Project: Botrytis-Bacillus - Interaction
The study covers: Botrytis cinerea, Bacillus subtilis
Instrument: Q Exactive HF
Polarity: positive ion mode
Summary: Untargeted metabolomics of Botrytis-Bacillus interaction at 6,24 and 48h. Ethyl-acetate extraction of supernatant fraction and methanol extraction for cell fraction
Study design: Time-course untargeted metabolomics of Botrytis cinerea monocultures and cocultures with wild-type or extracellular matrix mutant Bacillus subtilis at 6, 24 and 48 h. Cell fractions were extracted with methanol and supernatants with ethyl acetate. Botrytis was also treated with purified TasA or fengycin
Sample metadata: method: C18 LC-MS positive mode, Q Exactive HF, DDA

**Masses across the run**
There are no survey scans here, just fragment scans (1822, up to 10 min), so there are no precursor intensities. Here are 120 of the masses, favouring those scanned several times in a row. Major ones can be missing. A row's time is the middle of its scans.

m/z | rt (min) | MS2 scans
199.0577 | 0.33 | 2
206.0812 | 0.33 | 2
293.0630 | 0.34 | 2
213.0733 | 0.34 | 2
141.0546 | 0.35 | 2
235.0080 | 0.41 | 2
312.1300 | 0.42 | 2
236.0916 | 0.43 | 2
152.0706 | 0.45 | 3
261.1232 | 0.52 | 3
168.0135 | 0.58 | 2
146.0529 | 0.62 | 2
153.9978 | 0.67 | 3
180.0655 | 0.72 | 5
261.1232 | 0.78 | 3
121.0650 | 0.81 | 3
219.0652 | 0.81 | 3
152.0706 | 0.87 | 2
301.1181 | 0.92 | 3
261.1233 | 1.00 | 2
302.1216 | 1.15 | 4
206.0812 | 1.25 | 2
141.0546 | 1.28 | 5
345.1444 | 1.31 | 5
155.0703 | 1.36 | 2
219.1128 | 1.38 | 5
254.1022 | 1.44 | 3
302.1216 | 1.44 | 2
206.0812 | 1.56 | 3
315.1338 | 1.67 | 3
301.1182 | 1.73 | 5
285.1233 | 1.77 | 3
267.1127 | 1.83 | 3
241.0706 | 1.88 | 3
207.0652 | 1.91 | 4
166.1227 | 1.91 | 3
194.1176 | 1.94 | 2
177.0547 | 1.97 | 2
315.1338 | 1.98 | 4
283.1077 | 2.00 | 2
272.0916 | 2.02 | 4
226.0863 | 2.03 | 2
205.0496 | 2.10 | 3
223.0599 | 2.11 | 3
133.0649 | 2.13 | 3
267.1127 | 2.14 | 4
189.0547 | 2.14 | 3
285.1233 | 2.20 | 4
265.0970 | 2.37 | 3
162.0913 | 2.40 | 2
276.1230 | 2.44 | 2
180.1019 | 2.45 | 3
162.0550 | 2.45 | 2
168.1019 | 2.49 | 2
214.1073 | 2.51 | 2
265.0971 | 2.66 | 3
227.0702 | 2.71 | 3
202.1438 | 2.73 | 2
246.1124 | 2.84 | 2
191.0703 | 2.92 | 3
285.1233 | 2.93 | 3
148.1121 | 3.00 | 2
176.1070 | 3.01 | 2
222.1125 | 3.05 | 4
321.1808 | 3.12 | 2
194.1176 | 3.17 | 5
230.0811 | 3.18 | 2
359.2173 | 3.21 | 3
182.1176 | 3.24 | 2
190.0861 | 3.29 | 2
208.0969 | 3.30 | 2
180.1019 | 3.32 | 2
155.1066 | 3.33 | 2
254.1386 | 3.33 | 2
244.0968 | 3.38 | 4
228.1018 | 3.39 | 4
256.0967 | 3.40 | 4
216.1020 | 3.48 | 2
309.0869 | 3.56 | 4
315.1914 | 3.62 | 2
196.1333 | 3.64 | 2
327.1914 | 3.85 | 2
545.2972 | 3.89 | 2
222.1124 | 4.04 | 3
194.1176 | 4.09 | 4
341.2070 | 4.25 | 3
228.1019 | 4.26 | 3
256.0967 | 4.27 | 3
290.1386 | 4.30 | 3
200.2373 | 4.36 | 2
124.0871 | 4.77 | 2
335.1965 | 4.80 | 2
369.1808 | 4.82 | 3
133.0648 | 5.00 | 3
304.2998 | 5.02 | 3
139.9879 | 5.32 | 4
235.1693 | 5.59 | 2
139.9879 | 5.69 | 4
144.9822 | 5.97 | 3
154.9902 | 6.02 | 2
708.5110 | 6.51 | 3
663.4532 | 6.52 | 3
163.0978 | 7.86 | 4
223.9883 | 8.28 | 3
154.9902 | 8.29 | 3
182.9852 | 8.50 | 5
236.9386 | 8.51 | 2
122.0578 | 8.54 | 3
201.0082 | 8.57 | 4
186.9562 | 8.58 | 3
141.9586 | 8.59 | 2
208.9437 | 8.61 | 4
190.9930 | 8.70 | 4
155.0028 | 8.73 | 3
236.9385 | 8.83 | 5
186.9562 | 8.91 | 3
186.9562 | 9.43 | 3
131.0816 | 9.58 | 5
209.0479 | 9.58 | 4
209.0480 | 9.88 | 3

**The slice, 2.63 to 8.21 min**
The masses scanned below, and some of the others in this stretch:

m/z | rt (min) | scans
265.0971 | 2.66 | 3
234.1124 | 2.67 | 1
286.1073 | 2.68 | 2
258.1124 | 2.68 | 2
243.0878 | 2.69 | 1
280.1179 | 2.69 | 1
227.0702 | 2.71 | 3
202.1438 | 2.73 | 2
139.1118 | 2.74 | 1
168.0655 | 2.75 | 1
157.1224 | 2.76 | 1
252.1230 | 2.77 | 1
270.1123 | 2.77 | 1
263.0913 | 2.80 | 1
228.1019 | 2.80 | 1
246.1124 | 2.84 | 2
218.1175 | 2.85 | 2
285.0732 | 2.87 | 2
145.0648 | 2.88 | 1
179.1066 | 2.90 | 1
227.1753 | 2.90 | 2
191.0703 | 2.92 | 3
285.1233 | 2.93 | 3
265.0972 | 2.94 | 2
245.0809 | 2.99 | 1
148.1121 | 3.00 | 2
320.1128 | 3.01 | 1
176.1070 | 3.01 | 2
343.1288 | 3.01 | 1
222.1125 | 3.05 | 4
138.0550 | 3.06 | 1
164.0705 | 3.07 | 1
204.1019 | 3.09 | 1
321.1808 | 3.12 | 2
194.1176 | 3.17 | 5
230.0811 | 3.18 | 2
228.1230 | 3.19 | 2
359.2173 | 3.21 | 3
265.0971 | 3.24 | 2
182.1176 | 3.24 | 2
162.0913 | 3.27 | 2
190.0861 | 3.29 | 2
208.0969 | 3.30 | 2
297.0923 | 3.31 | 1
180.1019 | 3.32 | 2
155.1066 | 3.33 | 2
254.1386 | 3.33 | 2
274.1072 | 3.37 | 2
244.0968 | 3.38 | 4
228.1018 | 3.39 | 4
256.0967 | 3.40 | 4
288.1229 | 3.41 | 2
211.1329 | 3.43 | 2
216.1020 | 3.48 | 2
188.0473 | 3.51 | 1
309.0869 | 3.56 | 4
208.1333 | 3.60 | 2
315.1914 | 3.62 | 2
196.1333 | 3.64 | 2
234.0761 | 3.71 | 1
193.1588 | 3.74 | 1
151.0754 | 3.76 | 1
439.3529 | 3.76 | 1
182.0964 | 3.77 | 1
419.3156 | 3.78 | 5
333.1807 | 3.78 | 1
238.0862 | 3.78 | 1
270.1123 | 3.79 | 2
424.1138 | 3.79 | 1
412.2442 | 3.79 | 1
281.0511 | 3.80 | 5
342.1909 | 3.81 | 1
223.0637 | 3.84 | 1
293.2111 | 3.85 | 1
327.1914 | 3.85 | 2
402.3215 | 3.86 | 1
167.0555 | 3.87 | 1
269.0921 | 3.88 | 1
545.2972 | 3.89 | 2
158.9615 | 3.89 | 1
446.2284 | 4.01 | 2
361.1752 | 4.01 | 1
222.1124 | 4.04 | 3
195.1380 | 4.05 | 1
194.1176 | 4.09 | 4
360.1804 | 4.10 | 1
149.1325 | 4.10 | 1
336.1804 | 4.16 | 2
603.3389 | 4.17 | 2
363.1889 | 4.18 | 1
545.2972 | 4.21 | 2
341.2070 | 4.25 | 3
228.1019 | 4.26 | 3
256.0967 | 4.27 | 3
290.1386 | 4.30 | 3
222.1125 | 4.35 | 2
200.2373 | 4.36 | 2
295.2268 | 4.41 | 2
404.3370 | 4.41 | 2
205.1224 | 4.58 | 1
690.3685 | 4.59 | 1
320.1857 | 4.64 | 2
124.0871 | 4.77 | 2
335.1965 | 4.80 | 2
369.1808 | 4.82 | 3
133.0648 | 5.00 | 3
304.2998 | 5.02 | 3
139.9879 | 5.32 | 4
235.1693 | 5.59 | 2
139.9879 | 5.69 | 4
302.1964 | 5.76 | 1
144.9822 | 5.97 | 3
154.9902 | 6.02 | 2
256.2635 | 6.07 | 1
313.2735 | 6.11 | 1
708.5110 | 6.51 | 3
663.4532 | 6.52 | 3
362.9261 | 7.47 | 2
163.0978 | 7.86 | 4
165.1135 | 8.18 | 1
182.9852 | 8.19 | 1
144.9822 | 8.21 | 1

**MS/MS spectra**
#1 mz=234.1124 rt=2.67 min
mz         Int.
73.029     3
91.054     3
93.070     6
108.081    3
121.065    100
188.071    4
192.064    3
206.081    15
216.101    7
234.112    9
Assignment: Ion formula C13H16NO3+; adduct and structure open. (p = 1.00).
Fragment ions: m/z 234.112 C13H16NO3+ (precursor); m/z 206.081 C11H12NO3+ loss of C2H4; m/z 188.071 C11H10NO2+ loss of C2H6O; m/z 121.065 C8H9O+; m/z 93.070 C7H9+

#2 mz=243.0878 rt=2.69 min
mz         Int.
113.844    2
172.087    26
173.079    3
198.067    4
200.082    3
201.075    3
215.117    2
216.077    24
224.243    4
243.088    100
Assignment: lumichrome, Cc1cc2nc3[nH]c(=O)[nH]c(=O)c3nc2cc1C; C12H10N4O2, [M+H]+. No standard was run. (p = 0.92).
Fragment ions: m/z 243.088 C12H11N4O2+ (precursor); m/z 216.077 C11H10N3O2+ loss of HCN; m/z 200.082 C11H10N3O+ loss of HNCO; m/z 198.067 C11H8N3O+ loss of CH3NO; m/z 172.087 C10H10N3+ loss of C2HNO2
Candidates for C12H10N4O2 [M+H]+, with the chance of each: lumichrome, Cc1cc2nc3[nH]c(=O)[nH]c(=O)c3nc2cc1C 92%; other 8%

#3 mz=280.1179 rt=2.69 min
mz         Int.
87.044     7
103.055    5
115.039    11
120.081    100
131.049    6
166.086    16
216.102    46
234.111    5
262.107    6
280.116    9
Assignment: Likely formula C14H17NO5 ([M+H]+, ion C14H18NO5+). (p = 0.98).
Fragment ions: m/z 280.116 C14H18NO5+ (precursor); m/z 216.102 C13H14NO2+ loss of CH2O2 + H2O; m/z 166.086 C9H12NO2+; m/z 131.049 C9H7O+; m/z 120.081 C8H10N+; m/z 115.039 C5H7O3+; m/z 103.055 C8H7+; m/z 87.044 C4H7O2+
Candidates for C14H17NO5 [M+H]+, with the chance of each: 5-[[(1S)-1-carboxy-2-phenylethyl]amino]-5-oxopentanoic acid, O=C(O)CCCC(=O)NC(Cc1ccccc1)C(=O)O 14%; CC(CC(=O)NC(Cc1ccccc1)C(=O)O)C(=O)O (in silico) 4%; CC(CC(=O)O)C(=O)NC(Cc1ccccc1)C(=O)O (in silico) 4%; other 78%

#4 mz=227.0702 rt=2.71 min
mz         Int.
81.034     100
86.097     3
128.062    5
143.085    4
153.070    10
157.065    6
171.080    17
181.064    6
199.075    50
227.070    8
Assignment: Ion formula C14H11O3+; adduct and structure open. (p = 1.00).
Fragment ions: m/z 227.070 C14H11O3+ (precursor); m/z 199.075 C13H11O2+ loss of CO; m/z 171.080 C12H11O+ loss of C2O2; m/z 157.065 C11H9O+ loss of C3H2O2; m/z 153.070 C12H9+ loss of C2H2O3; m/z 143.085 C11H11+ loss of C3O3; m/z 81.034 C5H5O+

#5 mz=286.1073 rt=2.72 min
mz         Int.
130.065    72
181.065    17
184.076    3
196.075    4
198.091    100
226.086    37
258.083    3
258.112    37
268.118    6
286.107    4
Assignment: Ion formula C16H16NO4+; adduct and structure open. (p = 1.00).
Fragment ions: m/z 286.107 C16H16NO4+ (precursor); m/z 258.112 C15H16NO3+ loss of CO; m/z 226.086 C14H12NO2+ loss of C2H4O2; m/z 198.091 C13H12NO+ loss of C3H4O3; m/z 196.075 C13H10NO+ loss of C3H6O3; m/z 181.065 C13H9O+; m/z 130.065 C9H8N+

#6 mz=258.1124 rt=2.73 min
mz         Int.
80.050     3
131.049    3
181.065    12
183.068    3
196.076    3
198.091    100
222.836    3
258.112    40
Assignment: Ion formula C15H16NO3+; adduct and structure open. (p = 0.99).
Fragment ions: m/z 258.112 C15H16NO3+ (precursor); m/z 198.091 C13H12NO+ loss of C2H4O2; m/z 181.065 C13H9O+ loss of C2H7NO2

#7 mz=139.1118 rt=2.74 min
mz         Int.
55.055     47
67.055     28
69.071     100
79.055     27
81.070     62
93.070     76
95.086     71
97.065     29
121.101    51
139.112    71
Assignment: Ion formula C9H15O+; adduct and structure open. (p = 1.00).
Fragment ions: m/z 139.112 C9H15O+ (precursor); m/z 121.101 C9H13+ loss of H2O; m/z 97.065 C6H9O+ loss of C3H6; m/z 95.086 C7H11+ loss of C2H4O; m/z 93.070 C7H9+ loss of C2H6O; m/z 81.070 C6H9+ loss of C3H6O; m/z 79.055 C6H7+ loss of C3H8O; m/z 69.071 C5H9+ loss of C4H6O; m/z 67.055 C5H7+ loss of C4H8O; m/z 55.055 C4H7+ loss of C5H8O

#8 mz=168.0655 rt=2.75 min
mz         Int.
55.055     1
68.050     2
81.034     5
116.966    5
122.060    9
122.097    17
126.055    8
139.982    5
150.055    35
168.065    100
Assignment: Likely formula C8H9NO3 ([M+H]+, ion C8H10NO3+). (p = 0.98).
Fragment ions: m/z 168.065 C8H10NO3+ (precursor); m/z 150.055 C8H8NO2+ loss of H2O; m/z 126.055 C6H8NO2+ loss of C2H2O; m/z 122.060 C7H8NO+ loss of CH2O2; m/z 81.034 C5H5O+ loss of C3H5NO2; m/z 68.050 C4H6N+

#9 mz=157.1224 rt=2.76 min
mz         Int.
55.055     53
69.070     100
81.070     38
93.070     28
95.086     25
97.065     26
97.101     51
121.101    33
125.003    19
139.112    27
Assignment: [M+H]+ of C9H16O2; a weak lead is Delta-nonalactone, CCCCC1CCCC(=O)O1 or something close to it. (p = 0.50).
Fragment ions: m/z 139.112 C9H15O+ loss of H2O; m/z 121.101 C9H13+ loss of 2 H2O; m/z 97.101 C7H13+ loss of C2H4O2; m/z 97.065 C6H9O+ loss of C3H8O; m/z 95.086 C7H11+ loss of C2H6O2; m/z 93.070 C7H9+; m/z 81.070 C6H9+ loss of C3H8O2; m/z 69.070 C5H9+ loss of C4H8O2; m/z 55.055 C4H7+
Candidates for C9H16O2 [M+H]+, with the chance of each: Delta-nonalactone, CCCCC1CCCC(=O)O1 28%; -Nonanolactone, CCCCCC1CCC(=O)O1 14%; 3-Methyl-4-octanolide, CCCCC1OC(=O)CC1C 5%; 4-Hydroxynonenal, CCCCCC(O)C=CC=O 3%; other 50%

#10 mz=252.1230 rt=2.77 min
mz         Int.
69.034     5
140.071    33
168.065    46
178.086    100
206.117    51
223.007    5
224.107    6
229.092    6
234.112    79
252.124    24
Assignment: Ion formula C13H18NO4+; adduct and structure open. (p = 1.00).
Fragment ions: m/z 252.124 C13H18NO4+ (precursor); m/z 234.112 C13H16NO3+ loss of H2O; m/z 206.117 C12H16NO2+ loss of CH2O2; m/z 178.086 C10H12NO2+ loss of C3H6O2; m/z 168.065 C8H10NO3+ loss of C5H8O; m/z 140.071 C7H10NO2+; m/z 69.034 C4H5O+

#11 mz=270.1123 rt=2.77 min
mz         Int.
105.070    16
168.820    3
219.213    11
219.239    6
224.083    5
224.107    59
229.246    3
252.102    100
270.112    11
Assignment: Likely formula C16H15NO3 ([M+H]+, ion C16H16NO3+). (p = 0.97).
Fragment ions: m/z 270.112 C16H16NO3+ (precursor); m/z 252.102 C16H14NO2+ loss of H2O; m/z 224.107 C15H14NO+ loss of CH2O2; m/z 105.070 C8H9+

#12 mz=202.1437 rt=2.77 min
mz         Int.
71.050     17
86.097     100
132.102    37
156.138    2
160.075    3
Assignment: Likely formula C10H19NO3 ([M+H]+, ion C10H20NO3+). (p = 1.00). Likely class: Carboxylic acids and derivatives.
Fragment ions: m/z 132.102 C6H14NO2+ loss of C4H6O; m/z 86.097 C5H12N+; m/z 71.050 C4H7O+

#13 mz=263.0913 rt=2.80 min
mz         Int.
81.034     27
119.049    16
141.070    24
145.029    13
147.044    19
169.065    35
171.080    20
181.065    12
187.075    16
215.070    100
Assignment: Likely formula C14H14O5 ([M+H]+, ion C14H15O5+). (p = 0.91).
Fragment ions: m/z 215.070 C13H11O3+ loss of CH4O2; m/z 181.065 C13H9O+; m/z 171.080 C12H11O+ loss of C2H4O4; m/z 169.065 C12H9O+ loss of C2H6O4; m/z 147.044 C9H7O2+; m/z 145.029 C9H5O2+; m/z 141.070 C11H9+; m/z 119.049 C8H7O+; m/z 81.034 C5H5O+

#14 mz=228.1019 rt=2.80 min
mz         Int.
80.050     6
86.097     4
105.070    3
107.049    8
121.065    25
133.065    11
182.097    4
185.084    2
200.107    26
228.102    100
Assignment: Ion formula C14H14NO2+; adduct and structure open. (p = 0.99).
Fragment ions: m/z 228.102 C14H14NO2+ (precursor); m/z 200.107 C13H14NO+ loss of CO; m/z 182.097 C13H12N+ loss of CH2O2; m/z 133.065 C9H9O+ loss of C5H5NO; m/z 121.065 C8H9O+; m/z 107.049 C7H7O+; m/z 105.070 C8H9+; m/z 80.050 C5H6N+

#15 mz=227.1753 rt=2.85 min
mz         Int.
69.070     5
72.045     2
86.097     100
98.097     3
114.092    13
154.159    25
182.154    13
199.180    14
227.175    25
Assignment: Ion formula C12H23N2O2+; adduct and structure open. (p = 1.00).
Fragment ions: m/z 227.175 C12H23N2O2+ (precursor); m/z 199.180 C11H23N2O+ loss of CO; m/z 182.154 C11H20NO+ loss of CH3NO; m/z 154.159 C10H20N+ loss of C2H3NO2; m/z 114.092 C6H12NO+; m/z 86.097 C5H12N+; m/z 69.070 C5H9+

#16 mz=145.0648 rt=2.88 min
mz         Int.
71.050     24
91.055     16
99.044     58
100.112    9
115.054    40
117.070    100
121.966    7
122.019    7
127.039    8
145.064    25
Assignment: Ion formula C10H9O+; adduct and structure open. (p = 1.00).
Fragment ions: m/z 145.064 C10H9O+ (precursor); m/z 117.070 C9H9+ loss of CO; m/z 115.054 C9H7+ loss of CH2O; m/z 91.055 C7H7+ loss of C3H2O

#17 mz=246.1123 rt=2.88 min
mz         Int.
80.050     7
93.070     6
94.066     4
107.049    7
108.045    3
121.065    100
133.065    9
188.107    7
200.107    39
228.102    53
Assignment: Ion formula C14H16NO3+; adduct and structure open. (p = 1.00).
Fragment ions: m/z 228.102 C14H14NO2+ loss of H2O; m/z 200.107 C13H14NO+ loss of CH2O2; m/z 188.107 C12H14NO+ loss of C2H2O2; m/z 133.065 C9H9O+; m/z 121.065 C8H9O+; m/z 107.049 C7H7O+; m/z 93.070 C7H9+; m/z 80.050 C5H6N+

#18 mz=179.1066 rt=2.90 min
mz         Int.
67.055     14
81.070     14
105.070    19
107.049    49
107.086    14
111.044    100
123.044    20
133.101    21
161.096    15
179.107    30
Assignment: Ion formula C11H15O2+; adduct and structure open. (p = 1.00).
Fragment ions: m/z 179.107 C11H15O2+ (precursor); m/z 161.096 C11H13O+ loss of H2O; m/z 133.101 C10H13+ loss of CH2O2; m/z 123.044 C7H7O2+ loss of C4H8; m/z 111.044 C6H7O2+ loss of C5H8; m/z 107.086 C8H11+ loss of C3H4O2; m/z 107.049 C7H7O+ loss of C4H8O; m/z 105.070 C8H9+ loss of C3H6O2; m/z 81.070 C6H9+ loss of C5H6O2; m/z 67.055 C5H7+

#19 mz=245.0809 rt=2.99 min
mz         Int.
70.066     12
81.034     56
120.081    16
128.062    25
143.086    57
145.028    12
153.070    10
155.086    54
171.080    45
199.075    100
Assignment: C14H13O4+ fits the precursor's mass; [M+H]+ of C14H12O4. Structure not assigned.
Fragment ions: m/z 199.075 C13H11O2+ loss of CH2O2; m/z 171.080 C12H11O+ loss of C2H2O3; m/z 155.086 C12H11+ loss of C2H2O4; m/z 153.070 C12H9+ loss of C2H4O4; m/z 145.028 C9H5O2+; m/z 143.086 C11H11+; m/z 128.062 C10H8+•; m/z 81.034 C5H5O+

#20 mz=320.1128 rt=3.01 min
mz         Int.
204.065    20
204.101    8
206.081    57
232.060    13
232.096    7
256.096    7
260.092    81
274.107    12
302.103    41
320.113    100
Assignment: Likely formula C16H17NO6 ([M+H]+, ion C16H18NO6+). (p = 0.99).
Fragment ions: m/z 320.113 C16H18NO6+ (precursor); m/z 302.103 C16H16NO5+ loss of H2O; m/z 274.107 C15H16NO4+ loss of CH2O2; m/z 260.092 C14H14NO4+ loss of C2H4O2; m/z 232.060 C12H10NO4+ loss of C4H8O2; m/z 206.081 C11H12NO3+; m/z 204.065 C11H10NO3+

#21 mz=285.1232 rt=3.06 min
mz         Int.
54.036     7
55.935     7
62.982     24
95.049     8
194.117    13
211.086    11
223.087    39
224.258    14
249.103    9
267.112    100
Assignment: Likely formula C16H16N2O3 ([M+H]+, ion C16H17N2O3+). (p = 0.75).
Fragment ions: m/z 267.112 C16H15N2O2+ loss of H2O; m/z 249.103 C16H13N2O+ loss of 2 H2O; m/z 223.087 C14H11N2O+ loss of C2H6O2; m/z 211.086 C13H11N2O+ loss of C3H6O2; m/z 95.049 C6H7O+

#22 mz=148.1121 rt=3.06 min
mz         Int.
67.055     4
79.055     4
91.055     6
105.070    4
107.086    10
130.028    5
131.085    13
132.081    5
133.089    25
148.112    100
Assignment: Ion formula C10H14N+; adduct and structure open. (p = 1.00).
Fragment ions: m/z 148.112 C10H14N+ (precursor); m/z 132.081 C9H10N+ loss of CH4; m/z 131.085 C10H11+ loss of NH3; m/z 107.086 C8H11+ loss of C2H3N; m/z 105.070 C8H9+ loss of C2H5N; m/z 91.055 C7H7+ loss of C3H7N; m/z 79.055 C6H7+ loss of C4H7N; m/z 67.055 C5H7+ loss of C5H7N

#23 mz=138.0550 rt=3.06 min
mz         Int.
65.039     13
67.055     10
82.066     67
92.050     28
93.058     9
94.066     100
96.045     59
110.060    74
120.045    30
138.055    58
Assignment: Ion formula C7H8NO2+; adduct and structure open. (p = 1.00).
Fragment ions: m/z 138.055 C7H8NO2+ (precursor); m/z 120.045 C7H6NO+ loss of H2O; m/z 110.060 C6H8NO+ loss of CO; m/z 96.045 C5H6NO+ loss of C2H2O; m/z 94.066 C6H8N+ loss of CO2; m/z 92.050 C6H6N+ loss of CH2O2; m/z 82.066 C5H8N+ loss of C2O2; m/z 67.055 C5H7+ loss of C2HNO2; m/z 65.039 C5H5+ loss of C2H3NO2

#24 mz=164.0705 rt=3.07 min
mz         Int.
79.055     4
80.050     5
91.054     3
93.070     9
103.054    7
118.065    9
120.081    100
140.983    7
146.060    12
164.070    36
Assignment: Likely formula C9H9NO2 ([M+H]+, ion C9H10NO2+). (p = 0.77).
Fragment ions: m/z 164.070 C9H10NO2+ (precursor); m/z 146.060 C9H8NO+ loss of H2O; m/z 120.081 C8H10N+ loss of CO2; m/z 118.065 C8H8N+ loss of CH2O2; m/z 103.054 C8H7+ loss of CH3NO2; m/z 93.070 C7H9+ loss of C2HNO2; m/z 80.050 C5H6N+ loss of C4H4O2; m/z 79.055 C6H7+ loss of C3H3NO2

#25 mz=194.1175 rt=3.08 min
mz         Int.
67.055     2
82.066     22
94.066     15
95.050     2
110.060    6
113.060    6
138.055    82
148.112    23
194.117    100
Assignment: Ion formula C11H16NO2+; adduct and structure open. May be an in-source fragment. (p = 1.00).
Fragment ions: m/z 194.117 C11H16NO2+ (precursor); m/z 148.112 C10H14N+ loss of CH2O2; m/z 138.055 C7H8NO2+ loss of C4H8; m/z 113.060 C6H9O2+ loss of C5H7N; m/z 110.060 C6H8NO+ loss of C5H8O; m/z 94.066 C6H8N+; m/z 82.066 C5H8N+

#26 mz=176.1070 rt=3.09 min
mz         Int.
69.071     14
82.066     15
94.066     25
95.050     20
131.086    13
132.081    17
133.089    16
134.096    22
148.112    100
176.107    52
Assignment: Ion formula C11H14NO+; adduct and structure open. (p = 0.99).
Fragment ions: m/z 176.107 C11H14NO+ (precursor); m/z 148.112 C10H14N+ loss of CO; m/z 134.096 C9H12N+ loss of C2H2O; m/z 132.081 C9H10N+ loss of C2H4O; m/z 131.086 C10H11+ loss of CH3NO; m/z 95.050 C6H7O+ loss of C5H7N; m/z 94.066 C6H8N+ loss of C5H6O; m/z 82.066 C5H8N+ loss of C6H6O; m/z 69.071 C5H9+

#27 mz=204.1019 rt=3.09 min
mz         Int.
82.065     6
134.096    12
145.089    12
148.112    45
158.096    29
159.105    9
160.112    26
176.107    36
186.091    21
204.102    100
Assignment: Ion formula C12H14NO2+; adduct and structure open. (p = 1.00).
Fragment ions: m/z 204.102 C12H14NO2+ (precursor); m/z 186.091 C12H12NO+ loss of H2O; m/z 176.107 C11H14NO+ loss of CO; m/z 160.112 C11H14N+ loss of CO2; m/z 159.105 C11H13N+•; m/z 158.096 C11H12N+ loss of CH2O2; m/z 148.112 C10H14N+ loss of C2O2; m/z 145.089 C10H11N+•; m/z 134.096 C9H12N+ loss of C3H2O2; m/z 82.065 C5H8N+

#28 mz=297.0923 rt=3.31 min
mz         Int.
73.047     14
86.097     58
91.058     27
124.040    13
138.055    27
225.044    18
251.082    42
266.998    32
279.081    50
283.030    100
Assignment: By mass alone: 124.040 C6H6NO2+, 86.097 C5H12N+. Often a marker: 86.097 (leucine or isoleucine immonium); isomers are possible.

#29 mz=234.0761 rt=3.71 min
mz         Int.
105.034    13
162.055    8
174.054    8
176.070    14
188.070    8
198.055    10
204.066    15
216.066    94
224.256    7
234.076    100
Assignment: Likely formula C12H11NO4 ([M+H]+, ion C12H12NO4+). (p = 0.86).
Fragment ions: m/z 234.076 C12H12NO4+ (precursor); m/z 216.066 C12H10NO3+ loss of H2O; m/z 204.066 C11H10NO3+ loss of CH2O; m/z 198.055 C12H8NO2+ loss of 2 H2O; m/z 188.070 C11H10NO2+ loss of CH2O2; m/z 176.070 C10H10NO2+ loss of C2H2O2; m/z 174.054 C10H8NO2+ loss of C2H4O2; m/z 162.055 C9H8NO2+ loss of C3H4O2; m/z 105.034 C7H5O+

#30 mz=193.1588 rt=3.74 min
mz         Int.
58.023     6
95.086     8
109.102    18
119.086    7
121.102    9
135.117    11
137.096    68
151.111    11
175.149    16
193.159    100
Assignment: Likely formula C13H20O ([M+H]+, ion C13H21O+). (p = 0.79).
Fragment ions: m/z 193.159 C13H21O+ (precursor); m/z 175.149 C13H19+ loss of H2O; m/z 151.111 C10H15O+ loss of C3H6; m/z 137.096 C9H13O+ loss of C4H8; m/z 135.117 C10H15+ loss of C3H6O; m/z 121.102 C9H13+ loss of C4H8O; m/z 119.086 C9H11+ loss of C4H10O; m/z 109.102 C8H13+ loss of C5H8O; m/z 95.086 C7H11+ loss of C6H10O
Candidates for C13H20O [M+H]+, with the chance of each: Ionone, CC(=O)C=CC1C(C)=CCCC1(C)C 42%; 3,5,5-trimethyl-6-(2-methylprop-1-enyl)cyclohex-3-en-1-one, CC(C)=CC1C(=O)CC(C)=CC1(C)C 4%; other 54%

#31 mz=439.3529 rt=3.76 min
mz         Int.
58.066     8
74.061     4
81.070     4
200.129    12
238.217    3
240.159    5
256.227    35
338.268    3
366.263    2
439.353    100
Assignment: [M+H]+ of C25H46N2O4; best candidate, uncertain: CC1(C)CC2(CC(C)(C)N1)OC1(CCCCCCCCCCC1)N(CC(O)CO)C2=O. (p = 0.61). Likely class: Azaspirodecane derivatives.
Fragment ions: m/z 439.353 C25H47N2O4+ (precursor); m/z 256.227 C15H30NO2+; m/z 240.159 C13H22NO3+; m/z 238.217 C15H28NO+; m/z 200.129 C10H18NO3+; m/z 81.070 C6H9+; m/z 74.061 C3H8NO+; m/z 58.066 C3H8N+
Candidates for C25H46N2O4 [M+H]+, with the chance of each: CC1(C)CC2(CC(C)(C)N1)OC1(CCCCCCCCCCC1)N(CC(O)CO)C2=O 61%; other 39%

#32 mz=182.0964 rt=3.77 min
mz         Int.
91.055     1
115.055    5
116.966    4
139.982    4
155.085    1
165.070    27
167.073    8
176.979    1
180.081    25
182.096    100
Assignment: Ion formula C13H12N+; adduct and structure open.

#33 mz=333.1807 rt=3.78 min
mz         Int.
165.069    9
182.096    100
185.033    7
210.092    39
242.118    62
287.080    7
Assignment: Ion formula probably C18H25N2O4+. (p = 0.66).
Fragment ions: m/z 242.118 C15H16NO2+ loss of C3H9NO2; m/z 182.096 C13H12N+

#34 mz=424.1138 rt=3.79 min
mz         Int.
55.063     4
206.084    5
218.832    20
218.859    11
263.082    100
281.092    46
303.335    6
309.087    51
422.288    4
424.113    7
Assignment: Likely formula C21H17N3O7 ([M+H]+, ion C21H18N3O7+). (p = 0.82).
Fragment ions: m/z 424.113 C21H18N3O7+ (precursor); m/z 309.087 C17H13N2O4+; m/z 263.082 C16H11N2O2+
Candidates for C21H17N3O7 [M+H]+, with the chance of each: O=C(O)CC(NC(=O)c1cc2c([nH]c3ccccc32)c(-c2ccc(CO)o2)n1)C(=O)O (in silico) 17%; other 83%

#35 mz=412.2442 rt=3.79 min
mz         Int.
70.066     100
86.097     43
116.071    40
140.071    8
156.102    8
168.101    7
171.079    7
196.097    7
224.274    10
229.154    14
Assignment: [M+H]+ of C20H33N3O6; a weak lead is CCCNC(=O)C1OC1C(=O)NC(C(=O)N1CCCC1C(=O)OCC)C(C)CC or something close to it. (p = 0.51).
Fragment ions: m/z 196.097 C10H14NO3+; m/z 168.101 C9H14NO2+; m/z 156.102 C8H14NO2+; m/z 140.071 C7H10NO2+; m/z 116.071 C5H10NO2+; m/z 86.097 C5H12N+; m/z 70.066 C4H8N+

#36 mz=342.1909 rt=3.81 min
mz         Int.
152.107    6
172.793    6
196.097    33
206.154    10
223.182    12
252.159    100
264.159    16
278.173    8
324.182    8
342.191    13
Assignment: Likely formula C17H27NO6 ([M+H]+, ion C17H28NO6+). (p = 0.88).
Fragment ions: m/z 342.191 C17H28NO6+ (precursor); m/z 324.182 C17H26NO5+ loss of H2O; m/z 264.159 C15H22NO3+ loss of C2H6O3; m/z 252.159 C14H22NO3+ loss of C3H6O3; m/z 206.154 C13H20NO+; m/z 196.097 C10H14NO3+; m/z 152.107 C9H14NO+

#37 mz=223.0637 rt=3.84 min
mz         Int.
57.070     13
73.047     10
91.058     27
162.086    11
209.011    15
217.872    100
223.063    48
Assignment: Likely siloxane background ion. A better scan would help confirm this. (p = 0.93)

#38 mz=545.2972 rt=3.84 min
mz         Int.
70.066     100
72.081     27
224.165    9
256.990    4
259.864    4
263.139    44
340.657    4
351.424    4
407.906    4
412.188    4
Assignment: Likely formula C28H40N4O7 ([M+H]+, ion C28H41N4O7+). (p = 0.85).
Fragment ions: m/z 412.188 C22H26N3O5+; m/z 263.139 C14H19N2O3+; m/z 224.165 C13H22NO2+; m/z 72.081 C4H10N+; m/z 70.066 C4H8N+

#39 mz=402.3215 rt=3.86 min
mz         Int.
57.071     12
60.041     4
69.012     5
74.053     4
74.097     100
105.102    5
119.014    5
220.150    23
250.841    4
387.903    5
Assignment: Ion formula probably C22H44NO5+. A better scan would help confirm this. (p = 0.87).
Fragment ions: m/z 74.097 C4H12N+; m/z 57.071 C4H9+

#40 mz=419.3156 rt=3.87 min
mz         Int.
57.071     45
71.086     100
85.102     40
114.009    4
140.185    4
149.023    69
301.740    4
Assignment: Likely formula C26H42O4 ([M+H]+, ion C26H43O4+). (p = 0.98).
Fragment ions: m/z 149.023 C8H5O3+; m/z 85.102 C6H13+; m/z 71.086 C5H11+; m/z 57.071 C4H9+

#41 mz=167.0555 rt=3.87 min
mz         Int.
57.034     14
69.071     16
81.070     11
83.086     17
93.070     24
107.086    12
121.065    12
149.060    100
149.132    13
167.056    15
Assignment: Unassigned.

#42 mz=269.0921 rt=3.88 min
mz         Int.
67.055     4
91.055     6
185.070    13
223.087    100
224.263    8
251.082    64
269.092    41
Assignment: [M+H]+ of C15H12N2O3; best candidate, uncertain: 4-oxo-4-(9H-pyrido[3,4-b]indol-1-yl)butanoic acid, O=C(O)CCC(=O)c1nccc2c1[nH]c1ccccc12. (p = 0.54).
Fragment ions: m/z 269.092 C15H13N2O3+ (precursor); m/z 251.082 C15H11N2O2+ loss of H2O; m/z 223.087 C14H11N2O+ loss of CH2O2; m/z 185.070 C11H9N2O+ loss of C4H4O2; m/z 91.055 C7H7+
Candidates for C15H12N2O3 [M+H]+, with the chance of each: 4-oxo-4-(9H-pyrido[3,4-b]indol-1-yl)butanoic acid, O=C(O)CCC(=O)c1nccc2c1[nH]c1ccccc12 54%; other 46%

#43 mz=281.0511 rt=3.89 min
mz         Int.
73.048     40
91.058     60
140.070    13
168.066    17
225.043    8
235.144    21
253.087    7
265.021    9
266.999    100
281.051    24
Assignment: Likely siloxane background ion. (p = 0.95)

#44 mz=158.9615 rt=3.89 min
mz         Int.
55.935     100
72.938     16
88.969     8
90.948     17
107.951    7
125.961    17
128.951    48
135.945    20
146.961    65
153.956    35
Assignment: Likely salt cluster ion. (p = 0.80)

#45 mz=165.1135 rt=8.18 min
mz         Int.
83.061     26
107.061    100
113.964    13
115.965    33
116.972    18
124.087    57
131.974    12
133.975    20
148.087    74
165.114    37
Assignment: Ion formula probably C8H13N4+. (p = 0.88).
Fragment ions: m/z 165.114 C8H13N4+ (precursor); m/z 148.087 C8H10N3+ loss of NH3; m/z 124.087 C6H10N3+ loss of C2H3N; m/z 107.061 C6H7N2+ loss of C2H6N2; m/z 83.061 C4H7N2+ loss of C4H6N2

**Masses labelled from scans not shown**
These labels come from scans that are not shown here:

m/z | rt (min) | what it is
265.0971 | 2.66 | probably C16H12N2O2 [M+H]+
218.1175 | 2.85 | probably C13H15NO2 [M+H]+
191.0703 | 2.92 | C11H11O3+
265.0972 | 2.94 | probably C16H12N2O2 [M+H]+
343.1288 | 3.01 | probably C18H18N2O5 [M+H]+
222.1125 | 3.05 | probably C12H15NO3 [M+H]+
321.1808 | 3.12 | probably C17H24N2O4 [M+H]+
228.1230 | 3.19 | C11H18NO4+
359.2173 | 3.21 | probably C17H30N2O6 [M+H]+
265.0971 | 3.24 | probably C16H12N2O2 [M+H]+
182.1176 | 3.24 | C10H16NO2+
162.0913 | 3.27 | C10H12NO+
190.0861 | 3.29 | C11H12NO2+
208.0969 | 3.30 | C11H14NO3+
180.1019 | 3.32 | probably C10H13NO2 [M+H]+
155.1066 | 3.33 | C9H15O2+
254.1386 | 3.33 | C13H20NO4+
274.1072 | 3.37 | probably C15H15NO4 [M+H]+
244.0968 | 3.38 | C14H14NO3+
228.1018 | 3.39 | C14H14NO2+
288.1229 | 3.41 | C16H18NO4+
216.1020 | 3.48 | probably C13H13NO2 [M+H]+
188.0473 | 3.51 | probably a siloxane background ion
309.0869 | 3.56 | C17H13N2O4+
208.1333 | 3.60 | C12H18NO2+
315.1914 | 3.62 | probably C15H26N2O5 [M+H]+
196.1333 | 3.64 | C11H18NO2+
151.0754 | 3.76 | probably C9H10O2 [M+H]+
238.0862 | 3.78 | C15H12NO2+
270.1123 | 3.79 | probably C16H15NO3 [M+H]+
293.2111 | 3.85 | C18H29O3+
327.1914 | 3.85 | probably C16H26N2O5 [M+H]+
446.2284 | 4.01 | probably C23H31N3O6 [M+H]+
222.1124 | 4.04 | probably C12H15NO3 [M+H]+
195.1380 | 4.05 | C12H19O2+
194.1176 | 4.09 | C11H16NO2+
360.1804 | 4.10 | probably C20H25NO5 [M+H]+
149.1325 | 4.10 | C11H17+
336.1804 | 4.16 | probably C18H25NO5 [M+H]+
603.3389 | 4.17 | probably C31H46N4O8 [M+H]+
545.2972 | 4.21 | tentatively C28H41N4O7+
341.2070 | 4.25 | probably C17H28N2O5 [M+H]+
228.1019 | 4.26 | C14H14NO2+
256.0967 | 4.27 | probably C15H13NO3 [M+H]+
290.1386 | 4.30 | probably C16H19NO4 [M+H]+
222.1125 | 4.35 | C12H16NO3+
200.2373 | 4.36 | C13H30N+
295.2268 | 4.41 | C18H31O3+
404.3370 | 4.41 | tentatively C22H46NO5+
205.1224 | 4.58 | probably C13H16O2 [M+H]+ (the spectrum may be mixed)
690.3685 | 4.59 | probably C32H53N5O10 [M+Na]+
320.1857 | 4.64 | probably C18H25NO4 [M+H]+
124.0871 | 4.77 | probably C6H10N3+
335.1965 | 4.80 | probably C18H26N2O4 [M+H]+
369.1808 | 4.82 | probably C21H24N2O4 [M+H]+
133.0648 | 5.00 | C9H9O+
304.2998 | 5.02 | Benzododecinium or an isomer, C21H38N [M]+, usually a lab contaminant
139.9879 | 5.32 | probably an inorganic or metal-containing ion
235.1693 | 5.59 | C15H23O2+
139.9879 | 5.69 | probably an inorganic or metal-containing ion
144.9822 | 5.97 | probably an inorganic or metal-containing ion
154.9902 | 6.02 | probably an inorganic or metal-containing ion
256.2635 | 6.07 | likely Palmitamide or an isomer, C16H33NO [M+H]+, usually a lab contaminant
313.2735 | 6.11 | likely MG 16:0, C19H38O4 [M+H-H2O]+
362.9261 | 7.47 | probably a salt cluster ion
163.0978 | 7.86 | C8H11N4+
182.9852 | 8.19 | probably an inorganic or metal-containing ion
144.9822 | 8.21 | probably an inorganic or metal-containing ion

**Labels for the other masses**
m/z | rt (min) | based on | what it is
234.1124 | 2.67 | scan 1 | C13H16NO3+
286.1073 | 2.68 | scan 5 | C16H16NO4+
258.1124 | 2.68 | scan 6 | C15H16NO3+
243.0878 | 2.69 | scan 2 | lumichrome, C12H10N4O2 [M+H]+
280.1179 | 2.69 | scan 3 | probably C14H17NO5 [M+H]+
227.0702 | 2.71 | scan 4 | C14H11O3+
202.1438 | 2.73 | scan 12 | probably C10H19NO3 [M+H]+
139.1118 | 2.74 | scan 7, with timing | probably [M+H-H2O]+ of the molecule that gives 157.1224 (tentatively Delta-nonalactone or an isomer)
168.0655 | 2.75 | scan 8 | probably C8H9NO3 [M+H]+
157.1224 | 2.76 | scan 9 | tentatively Delta-nonalactone or an isomer, C9H16O2 [M+H]+
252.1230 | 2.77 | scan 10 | C13H18NO4+
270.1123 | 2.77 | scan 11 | probably C16H15NO3 [M+H]+
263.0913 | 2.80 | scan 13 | probably C14H14O5 [M+H]+
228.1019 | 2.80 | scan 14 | C14H14NO2+
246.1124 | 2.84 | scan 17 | C14H16NO3+
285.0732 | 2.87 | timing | probably [M+Na]+ of the molecule that gives 263.0913 (C14H14O5)
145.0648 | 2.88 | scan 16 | C10H9O+
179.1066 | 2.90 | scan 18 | C11H15O2+
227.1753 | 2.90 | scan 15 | C12H23N2O2+
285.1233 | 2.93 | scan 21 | probably C16H16N2O3 [M+H]+
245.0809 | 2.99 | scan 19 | probably C14H12O4 [M+H]+
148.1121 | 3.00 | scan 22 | C10H14N+
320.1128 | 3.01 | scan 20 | probably C16H17NO6 [M+H]+
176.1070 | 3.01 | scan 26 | C11H14NO+
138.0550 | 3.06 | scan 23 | C7H8NO2+
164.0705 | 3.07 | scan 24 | probably C9H9NO2 [M+H]+
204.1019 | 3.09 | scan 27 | C12H14NO2+
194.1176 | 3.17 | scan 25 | C11H16NO2+
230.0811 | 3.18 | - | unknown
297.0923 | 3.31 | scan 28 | unknown
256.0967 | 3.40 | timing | probably [M+H-H2O]+ of the molecule that gives 274.1072 (C15H15NO4)
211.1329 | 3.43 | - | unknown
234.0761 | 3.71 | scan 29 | probably C12H11NO4 [M+H]+
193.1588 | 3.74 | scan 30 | probably C13H20O [M+H]+
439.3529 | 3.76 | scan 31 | tentatively CC1(C)CC2(CC(C)(C)N1)OC1(CCCCCCCCCCC1)N(CC(O)CO)C2=O, C25H46N2O4 [M+H]+, usually a lab contaminant
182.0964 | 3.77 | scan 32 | probably C13H12N+
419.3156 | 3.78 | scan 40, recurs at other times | probably C26H42O4 [M+H]+ (perhaps background, or a peak's tail)
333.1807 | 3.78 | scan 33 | tentatively C18H25N2O4+
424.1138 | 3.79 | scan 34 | probably C21H17N3O7 [M+H]+
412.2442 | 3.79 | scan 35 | tentatively CCCNC(=O)C1OC1C(=O)NC(C(=O)N1CCCC1C(=O)OCC)C(C)CC or an isomer, C20H33N3O6 [M+H]+
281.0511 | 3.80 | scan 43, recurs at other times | probably a siloxane background ion (perhaps background, or a peak's tail)
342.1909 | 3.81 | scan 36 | probably C17H27NO6 [M+H]+
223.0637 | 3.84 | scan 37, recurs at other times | probably a siloxane background ion (perhaps background, or a peak's tail)
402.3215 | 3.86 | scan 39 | tentatively C22H44NO5+
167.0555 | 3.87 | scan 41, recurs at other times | unknown (perhaps background, or a peak's tail)
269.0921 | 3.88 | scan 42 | tentatively 4-oxo-4-(9H-pyrido[3,4-b]indol-1-yl)butanoic acid, C15H12N2O3 [M+H]+
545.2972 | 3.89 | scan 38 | probably C28H40N4O7 [M+H]+
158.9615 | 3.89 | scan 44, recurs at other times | probably a salt cluster ion (perhaps background, or a peak's tail)
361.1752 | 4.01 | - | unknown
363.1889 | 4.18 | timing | probably [M+Na]+ of the molecule that gives 341.2070 (C17H28N2O5)
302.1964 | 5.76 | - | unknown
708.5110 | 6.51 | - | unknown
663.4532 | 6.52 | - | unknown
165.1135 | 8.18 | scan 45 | tentatively C8H13N4+

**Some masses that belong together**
- At 2.76 min, 2 masses probably come from one molecule, tentatively Delta-nonalactone or an isomer (C9H16O2): 157.1224 [M+H]+ and 139.1118 [M+H-H2O]+.
- At 2.80 min, 2 masses probably come from one molecule, C14H14O5: 263.0913 [M+H]+ and 285.0732 [M+Na]+.
- At 3.37 min, 2 masses probably come from one molecule, C15H15NO4: 274.1072 [M+H]+ and 256.0967 [M+H-H2O]+.
- At 4.25 min, 2 masses probably come from one molecule, C17H28N2O5: 341.2070 [M+H]+ and 363.1889 [M+Na]+.